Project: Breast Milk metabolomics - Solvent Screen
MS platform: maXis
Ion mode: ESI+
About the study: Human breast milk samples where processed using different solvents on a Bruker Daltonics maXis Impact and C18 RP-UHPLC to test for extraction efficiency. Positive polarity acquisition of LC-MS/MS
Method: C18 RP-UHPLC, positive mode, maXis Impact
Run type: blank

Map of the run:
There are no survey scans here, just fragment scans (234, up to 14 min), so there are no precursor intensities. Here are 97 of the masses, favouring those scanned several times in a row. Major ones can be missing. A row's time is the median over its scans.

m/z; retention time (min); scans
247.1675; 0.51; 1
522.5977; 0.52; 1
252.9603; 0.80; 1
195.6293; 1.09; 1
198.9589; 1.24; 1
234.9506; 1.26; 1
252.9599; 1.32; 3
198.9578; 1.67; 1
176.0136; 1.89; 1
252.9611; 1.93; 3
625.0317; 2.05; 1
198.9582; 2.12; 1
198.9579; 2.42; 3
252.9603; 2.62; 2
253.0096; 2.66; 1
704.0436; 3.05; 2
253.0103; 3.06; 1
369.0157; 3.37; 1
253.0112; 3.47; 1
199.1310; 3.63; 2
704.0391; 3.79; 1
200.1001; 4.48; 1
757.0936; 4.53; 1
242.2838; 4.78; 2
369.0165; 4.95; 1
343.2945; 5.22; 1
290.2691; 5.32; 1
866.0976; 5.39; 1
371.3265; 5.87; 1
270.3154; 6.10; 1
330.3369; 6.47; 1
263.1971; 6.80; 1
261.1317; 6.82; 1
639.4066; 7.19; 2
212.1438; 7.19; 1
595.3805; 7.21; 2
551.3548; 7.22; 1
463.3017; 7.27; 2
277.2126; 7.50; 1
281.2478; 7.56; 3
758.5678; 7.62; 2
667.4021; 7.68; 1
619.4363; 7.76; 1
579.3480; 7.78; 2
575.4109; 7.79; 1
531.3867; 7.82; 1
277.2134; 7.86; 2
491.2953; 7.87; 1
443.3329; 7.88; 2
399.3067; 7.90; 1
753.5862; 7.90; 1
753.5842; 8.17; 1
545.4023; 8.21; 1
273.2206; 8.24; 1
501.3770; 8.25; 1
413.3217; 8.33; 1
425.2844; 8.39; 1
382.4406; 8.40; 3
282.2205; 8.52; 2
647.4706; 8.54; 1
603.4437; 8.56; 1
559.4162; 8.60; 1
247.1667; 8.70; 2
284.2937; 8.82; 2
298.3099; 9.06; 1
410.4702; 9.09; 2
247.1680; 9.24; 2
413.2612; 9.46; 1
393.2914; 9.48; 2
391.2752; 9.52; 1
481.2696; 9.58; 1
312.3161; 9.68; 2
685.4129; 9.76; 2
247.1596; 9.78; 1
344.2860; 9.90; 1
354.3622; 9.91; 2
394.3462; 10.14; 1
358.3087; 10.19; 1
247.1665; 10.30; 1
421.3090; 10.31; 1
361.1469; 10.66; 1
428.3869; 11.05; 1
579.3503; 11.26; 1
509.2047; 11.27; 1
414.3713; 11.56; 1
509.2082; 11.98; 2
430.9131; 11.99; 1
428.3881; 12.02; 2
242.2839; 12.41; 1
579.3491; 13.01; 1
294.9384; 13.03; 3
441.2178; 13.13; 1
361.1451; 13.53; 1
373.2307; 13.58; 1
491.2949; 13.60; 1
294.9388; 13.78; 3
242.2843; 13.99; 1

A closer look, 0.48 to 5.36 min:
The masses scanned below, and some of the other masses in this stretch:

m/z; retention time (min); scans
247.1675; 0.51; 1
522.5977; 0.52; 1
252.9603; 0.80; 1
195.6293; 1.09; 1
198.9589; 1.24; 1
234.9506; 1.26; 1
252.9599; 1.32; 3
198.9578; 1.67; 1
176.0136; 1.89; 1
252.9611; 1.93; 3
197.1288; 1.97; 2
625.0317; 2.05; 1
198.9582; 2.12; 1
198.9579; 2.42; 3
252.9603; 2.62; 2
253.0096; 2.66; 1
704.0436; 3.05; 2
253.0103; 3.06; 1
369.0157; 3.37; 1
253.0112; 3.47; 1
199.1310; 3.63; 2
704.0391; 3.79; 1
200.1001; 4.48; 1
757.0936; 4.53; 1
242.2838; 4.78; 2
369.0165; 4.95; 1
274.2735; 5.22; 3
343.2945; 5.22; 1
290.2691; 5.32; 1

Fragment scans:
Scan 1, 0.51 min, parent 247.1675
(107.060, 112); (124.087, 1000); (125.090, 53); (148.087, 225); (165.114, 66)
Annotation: Best ion formula, uncertain: C12H19N6+.
Assigned peaks: 107.060: C6H7N2+ loss of C6H12N4; 124.087: C6H10N3+ loss of C6H9N3; 148.087: C8H10N3+ loss of C4H9N3; 165.114: C8H13N4+ loss of C4H6N2

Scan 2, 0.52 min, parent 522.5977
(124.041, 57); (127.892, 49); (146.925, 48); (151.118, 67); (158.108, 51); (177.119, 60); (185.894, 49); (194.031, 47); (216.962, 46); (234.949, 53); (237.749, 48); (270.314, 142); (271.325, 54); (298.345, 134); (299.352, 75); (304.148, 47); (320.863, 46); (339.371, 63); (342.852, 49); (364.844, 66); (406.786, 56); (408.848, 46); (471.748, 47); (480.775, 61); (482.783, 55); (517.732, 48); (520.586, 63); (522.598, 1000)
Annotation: Best ion formula, uncertain: C36H76N+.

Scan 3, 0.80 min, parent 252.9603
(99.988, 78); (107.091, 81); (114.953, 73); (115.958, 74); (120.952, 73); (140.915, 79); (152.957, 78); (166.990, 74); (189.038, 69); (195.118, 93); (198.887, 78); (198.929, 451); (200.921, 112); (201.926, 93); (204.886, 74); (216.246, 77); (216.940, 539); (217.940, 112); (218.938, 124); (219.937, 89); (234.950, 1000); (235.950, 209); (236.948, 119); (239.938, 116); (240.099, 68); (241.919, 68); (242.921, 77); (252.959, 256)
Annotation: Reads as inorganic or metal-containing ion. This scan alone may not settle the call.

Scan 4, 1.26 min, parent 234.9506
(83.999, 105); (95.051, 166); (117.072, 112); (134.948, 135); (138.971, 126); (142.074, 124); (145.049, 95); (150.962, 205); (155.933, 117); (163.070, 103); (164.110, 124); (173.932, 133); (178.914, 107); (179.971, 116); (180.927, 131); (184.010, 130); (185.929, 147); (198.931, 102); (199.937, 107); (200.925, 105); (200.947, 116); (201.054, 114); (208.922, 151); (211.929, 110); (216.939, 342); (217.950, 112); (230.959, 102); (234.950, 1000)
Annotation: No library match. No confident formula. Mass differences fit H2O to 216.939, 2 H2O to 198.931.

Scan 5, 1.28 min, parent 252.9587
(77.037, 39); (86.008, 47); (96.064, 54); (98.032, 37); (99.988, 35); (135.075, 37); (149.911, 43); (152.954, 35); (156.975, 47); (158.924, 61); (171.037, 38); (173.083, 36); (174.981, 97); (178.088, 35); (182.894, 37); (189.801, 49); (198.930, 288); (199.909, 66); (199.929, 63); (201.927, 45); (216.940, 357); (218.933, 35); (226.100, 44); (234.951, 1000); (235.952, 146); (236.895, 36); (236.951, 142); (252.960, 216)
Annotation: Reads as inorganic or metal-containing ion.

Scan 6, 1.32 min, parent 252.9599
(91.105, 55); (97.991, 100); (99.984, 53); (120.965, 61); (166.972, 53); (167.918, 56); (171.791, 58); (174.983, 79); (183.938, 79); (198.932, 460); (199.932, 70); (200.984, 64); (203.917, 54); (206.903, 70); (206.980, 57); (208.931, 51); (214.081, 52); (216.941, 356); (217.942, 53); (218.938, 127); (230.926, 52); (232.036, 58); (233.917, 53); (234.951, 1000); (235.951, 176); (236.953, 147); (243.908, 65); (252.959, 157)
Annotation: Reads as inorganic or metal-containing ion. This scan alone may not settle the call.

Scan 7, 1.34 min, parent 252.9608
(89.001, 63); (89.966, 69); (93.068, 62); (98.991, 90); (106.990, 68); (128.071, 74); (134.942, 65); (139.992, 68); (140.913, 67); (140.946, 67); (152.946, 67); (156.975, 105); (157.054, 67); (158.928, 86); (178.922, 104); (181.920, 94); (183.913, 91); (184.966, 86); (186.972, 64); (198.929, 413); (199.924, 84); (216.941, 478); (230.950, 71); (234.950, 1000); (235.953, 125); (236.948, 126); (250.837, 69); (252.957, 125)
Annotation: Reads as inorganic or metal-containing ion. This scan alone may not settle the call.

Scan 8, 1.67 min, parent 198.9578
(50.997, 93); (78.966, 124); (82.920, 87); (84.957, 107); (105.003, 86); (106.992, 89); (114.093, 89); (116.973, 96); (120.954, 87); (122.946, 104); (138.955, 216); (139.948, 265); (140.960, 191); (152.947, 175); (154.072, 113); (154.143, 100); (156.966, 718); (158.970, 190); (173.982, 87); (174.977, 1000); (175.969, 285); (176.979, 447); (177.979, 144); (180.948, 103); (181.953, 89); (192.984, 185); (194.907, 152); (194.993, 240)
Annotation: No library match. No confident formula. Mass differences fit H2O to 180.948.

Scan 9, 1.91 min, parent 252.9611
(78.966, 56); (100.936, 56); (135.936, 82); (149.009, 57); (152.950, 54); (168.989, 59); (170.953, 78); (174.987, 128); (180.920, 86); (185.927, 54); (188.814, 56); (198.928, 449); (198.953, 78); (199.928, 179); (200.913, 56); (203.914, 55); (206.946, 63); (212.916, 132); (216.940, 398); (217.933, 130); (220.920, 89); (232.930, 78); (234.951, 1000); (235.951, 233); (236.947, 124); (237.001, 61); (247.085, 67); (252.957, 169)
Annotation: Reads as inorganic or metal-containing ion. This scan alone may not settle the call.

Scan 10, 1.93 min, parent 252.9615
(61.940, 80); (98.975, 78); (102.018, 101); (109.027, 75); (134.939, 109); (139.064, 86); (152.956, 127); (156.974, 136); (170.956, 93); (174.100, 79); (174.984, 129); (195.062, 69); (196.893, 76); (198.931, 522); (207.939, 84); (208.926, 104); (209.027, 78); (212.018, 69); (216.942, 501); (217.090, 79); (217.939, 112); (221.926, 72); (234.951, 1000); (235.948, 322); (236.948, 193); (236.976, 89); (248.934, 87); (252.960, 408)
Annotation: Reads as inorganic or metal-containing ion. This scan alone may not settle the call.

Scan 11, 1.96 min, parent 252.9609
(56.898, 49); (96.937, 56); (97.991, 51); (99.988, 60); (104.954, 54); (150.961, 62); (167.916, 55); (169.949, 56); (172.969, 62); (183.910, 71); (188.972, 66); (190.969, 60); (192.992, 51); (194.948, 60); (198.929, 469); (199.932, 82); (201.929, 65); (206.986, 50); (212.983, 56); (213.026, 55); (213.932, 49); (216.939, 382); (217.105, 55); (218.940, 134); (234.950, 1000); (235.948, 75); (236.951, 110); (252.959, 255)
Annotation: Reads as inorganic or metal-containing ion. This scan alone may not settle the call.

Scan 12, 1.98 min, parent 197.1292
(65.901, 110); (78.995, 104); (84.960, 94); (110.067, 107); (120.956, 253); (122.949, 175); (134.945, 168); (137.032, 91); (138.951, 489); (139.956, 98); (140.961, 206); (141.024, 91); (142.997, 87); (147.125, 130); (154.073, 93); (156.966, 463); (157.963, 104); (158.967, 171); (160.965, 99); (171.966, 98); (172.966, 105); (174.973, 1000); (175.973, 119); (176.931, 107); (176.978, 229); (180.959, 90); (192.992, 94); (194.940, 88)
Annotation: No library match. No confident formula.

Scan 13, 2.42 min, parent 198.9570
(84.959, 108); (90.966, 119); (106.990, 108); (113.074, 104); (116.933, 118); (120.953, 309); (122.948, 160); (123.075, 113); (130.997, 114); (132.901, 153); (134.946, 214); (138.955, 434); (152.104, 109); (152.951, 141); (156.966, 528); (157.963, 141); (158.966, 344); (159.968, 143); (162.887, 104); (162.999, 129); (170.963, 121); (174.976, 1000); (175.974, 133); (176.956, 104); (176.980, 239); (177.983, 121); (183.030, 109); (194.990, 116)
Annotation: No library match. No confident formula. Mass differences fit CO to 170.963, CH2O2 to 152.951.

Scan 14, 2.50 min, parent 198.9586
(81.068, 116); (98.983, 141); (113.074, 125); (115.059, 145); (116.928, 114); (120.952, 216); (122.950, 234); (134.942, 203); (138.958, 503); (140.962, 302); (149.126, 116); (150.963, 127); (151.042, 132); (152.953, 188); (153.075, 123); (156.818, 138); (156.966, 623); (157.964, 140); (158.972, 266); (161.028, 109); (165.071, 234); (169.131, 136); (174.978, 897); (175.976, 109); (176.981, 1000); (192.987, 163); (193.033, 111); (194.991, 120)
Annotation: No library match. No confident formula. Mass differences fit CH2O2 to 152.953, CH2O2 + H2O to 134.942.

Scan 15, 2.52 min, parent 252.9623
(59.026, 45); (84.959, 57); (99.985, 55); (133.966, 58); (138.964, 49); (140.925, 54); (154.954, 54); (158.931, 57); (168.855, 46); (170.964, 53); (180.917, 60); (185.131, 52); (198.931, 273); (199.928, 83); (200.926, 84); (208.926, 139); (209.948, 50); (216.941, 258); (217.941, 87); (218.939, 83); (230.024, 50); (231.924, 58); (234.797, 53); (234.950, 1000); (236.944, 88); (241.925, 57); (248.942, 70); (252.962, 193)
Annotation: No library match. No confident formula. Mass differences fit H2O to 234.950, 2 H2O to 216.941, 3 H2O to 198.931.

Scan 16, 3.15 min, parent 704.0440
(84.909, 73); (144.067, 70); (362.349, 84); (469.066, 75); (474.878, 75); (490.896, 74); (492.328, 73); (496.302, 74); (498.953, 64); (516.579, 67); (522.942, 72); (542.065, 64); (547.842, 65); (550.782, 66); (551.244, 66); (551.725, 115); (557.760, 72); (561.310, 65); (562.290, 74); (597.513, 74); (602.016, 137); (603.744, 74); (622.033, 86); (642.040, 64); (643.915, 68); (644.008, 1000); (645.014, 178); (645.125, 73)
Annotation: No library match. Formula candidates: C18H21F3N3O23+, score 0.99. Top candidate: [M+H]+ of C18H20F3N3O23. Assuming C18H21F3N3O23+: assigned product ions: 644.008 C15H16F2N3O23+, 144.067 C6H10NO3+.

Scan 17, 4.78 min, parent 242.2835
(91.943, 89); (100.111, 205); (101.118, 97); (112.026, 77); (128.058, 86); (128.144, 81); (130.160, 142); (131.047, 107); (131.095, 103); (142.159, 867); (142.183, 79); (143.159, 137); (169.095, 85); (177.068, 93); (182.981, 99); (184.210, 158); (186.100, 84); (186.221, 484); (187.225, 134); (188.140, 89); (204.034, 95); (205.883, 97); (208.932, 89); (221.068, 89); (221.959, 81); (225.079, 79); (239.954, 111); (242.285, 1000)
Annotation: Tentatively Tetrabutylammonium, CCCC[N+](CCCC)(CCCC)CCCC (C16H36N, [M]+).
Assigned peaks: 100.111: C6H14N+ loss of C10H22; 128.144: C8H18N+ loss of C8H18; 130.160: C8H20N+ loss of C8H16; 142.159: C9H20N+ loss of C7H16; 186.221: C12H28N+ loss of C4H8; 242.285: C16H36N+ precursor
Possible structures for C16H36N [M]+ (probability): Tetrabutylammonium, CCCC[N+](CCCC)(CCCC)CCCC, p=0.58; dibutyl-ethyl-hexylazanium, CCCCCC[N+](CC)(CCCC)CCCC, p=0.05; dibutyl-bis(2-methylpropyl)azanium, CCCC[N+](CCCC)(CC(C)C)CC(C)C, p=0.04; tributyl(2-methylpropyl)azanium, CCCC[N+](CCCC)(CCCC)CC(C)C, p=0.04; other, p=0.29

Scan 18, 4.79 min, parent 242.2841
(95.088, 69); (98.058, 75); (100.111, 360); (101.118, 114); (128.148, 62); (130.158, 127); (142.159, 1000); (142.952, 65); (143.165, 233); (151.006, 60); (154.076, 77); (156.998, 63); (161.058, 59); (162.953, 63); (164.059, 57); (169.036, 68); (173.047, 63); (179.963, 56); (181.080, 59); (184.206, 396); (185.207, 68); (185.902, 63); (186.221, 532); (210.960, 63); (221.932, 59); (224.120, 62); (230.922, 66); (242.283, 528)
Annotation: Composition C16H36N+; not identified further. This scan alone may not settle the call.
Assigned peaks: 100.111: C6H14N+ loss of C10H22; 130.158: C8H20N+ loss of C8H16; 142.159: C9H20N+ loss of C7H16; 184.206: C12H26N+ loss of C4H10; 186.221: C12H28N+ loss of C4H8; 242.283: C16H36N+ precursor

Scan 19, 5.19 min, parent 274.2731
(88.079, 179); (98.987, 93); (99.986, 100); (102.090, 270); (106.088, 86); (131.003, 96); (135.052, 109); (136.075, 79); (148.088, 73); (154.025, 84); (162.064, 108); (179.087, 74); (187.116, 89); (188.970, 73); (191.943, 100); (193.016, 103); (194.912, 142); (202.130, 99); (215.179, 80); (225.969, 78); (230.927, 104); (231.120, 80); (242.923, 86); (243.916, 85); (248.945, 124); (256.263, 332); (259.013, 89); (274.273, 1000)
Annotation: Best ion formula, uncertain: C16H36NO2+.

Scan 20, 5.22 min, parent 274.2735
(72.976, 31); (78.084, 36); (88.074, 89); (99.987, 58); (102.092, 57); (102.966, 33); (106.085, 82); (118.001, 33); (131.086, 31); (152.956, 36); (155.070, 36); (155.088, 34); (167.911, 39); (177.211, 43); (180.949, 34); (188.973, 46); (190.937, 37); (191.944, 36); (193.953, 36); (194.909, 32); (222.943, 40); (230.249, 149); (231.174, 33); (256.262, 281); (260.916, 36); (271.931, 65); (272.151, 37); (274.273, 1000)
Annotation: Best ion formula, uncertain: C16H36NO2+.

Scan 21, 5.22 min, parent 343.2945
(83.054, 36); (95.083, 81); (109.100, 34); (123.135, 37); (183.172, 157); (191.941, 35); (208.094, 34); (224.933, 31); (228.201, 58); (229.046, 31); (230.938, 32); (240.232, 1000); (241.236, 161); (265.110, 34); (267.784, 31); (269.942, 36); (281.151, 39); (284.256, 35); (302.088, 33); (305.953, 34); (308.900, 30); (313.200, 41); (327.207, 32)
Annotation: Composition C19H39N2O3+; not identified further. This scan alone may not settle the call.
Assigned peaks: 183.172: C12H23O+ loss of C7H16N2O2; 240.232: C15H30NO+ loss of C4H9NO2

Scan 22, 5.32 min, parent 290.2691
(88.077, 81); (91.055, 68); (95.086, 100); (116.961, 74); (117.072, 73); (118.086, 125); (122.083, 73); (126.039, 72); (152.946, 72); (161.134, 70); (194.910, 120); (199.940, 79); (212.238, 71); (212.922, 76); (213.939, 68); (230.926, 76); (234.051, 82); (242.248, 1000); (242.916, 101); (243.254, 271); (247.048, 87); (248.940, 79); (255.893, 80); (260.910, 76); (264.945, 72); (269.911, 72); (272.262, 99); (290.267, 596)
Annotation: Best ion formula, uncertain: C16H36NO3+.
Assigned peaks: 88.077: C4H10NO+; 91.055: C7H7+; 95.086: C7H11+; 118.086: C5H12NO2+ loss of C11H24O; 212.238: C14H30N+ loss of C2H6O3; 242.248: C15H32NO+ loss of CH4O2; 290.267: C16H36NO3+ precursor

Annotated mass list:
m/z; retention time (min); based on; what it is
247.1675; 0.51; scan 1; tentatively C12H19N6+
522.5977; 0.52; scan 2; tentatively C36H76N+
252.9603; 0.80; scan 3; probably an inorganic or metal-containing ion
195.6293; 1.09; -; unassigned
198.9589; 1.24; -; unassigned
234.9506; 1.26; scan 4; unassigned
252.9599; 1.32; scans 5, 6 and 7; probably an inorganic or metal-containing ion
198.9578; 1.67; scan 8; unassigned
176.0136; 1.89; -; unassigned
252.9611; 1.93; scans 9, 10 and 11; probably an inorganic or metal-containing ion
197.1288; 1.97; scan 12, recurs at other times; unassigned (perhaps background, or a peak's tail)
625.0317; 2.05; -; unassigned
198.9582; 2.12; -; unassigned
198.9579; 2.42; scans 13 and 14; unassigned
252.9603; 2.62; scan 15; unassigned
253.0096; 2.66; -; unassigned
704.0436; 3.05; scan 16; unassigned
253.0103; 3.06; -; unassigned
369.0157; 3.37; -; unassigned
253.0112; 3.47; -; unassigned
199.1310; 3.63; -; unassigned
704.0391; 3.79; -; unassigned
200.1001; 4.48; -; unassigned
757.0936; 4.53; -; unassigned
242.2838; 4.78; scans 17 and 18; tentatively Tetrabutylammonium, C16H36N [M]+, usually a lab contaminant
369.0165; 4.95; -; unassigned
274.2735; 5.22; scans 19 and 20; tentatively C16H36NO2+
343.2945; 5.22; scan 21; probably C19H39N2O3+
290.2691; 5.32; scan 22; tentatively C16H36NO3+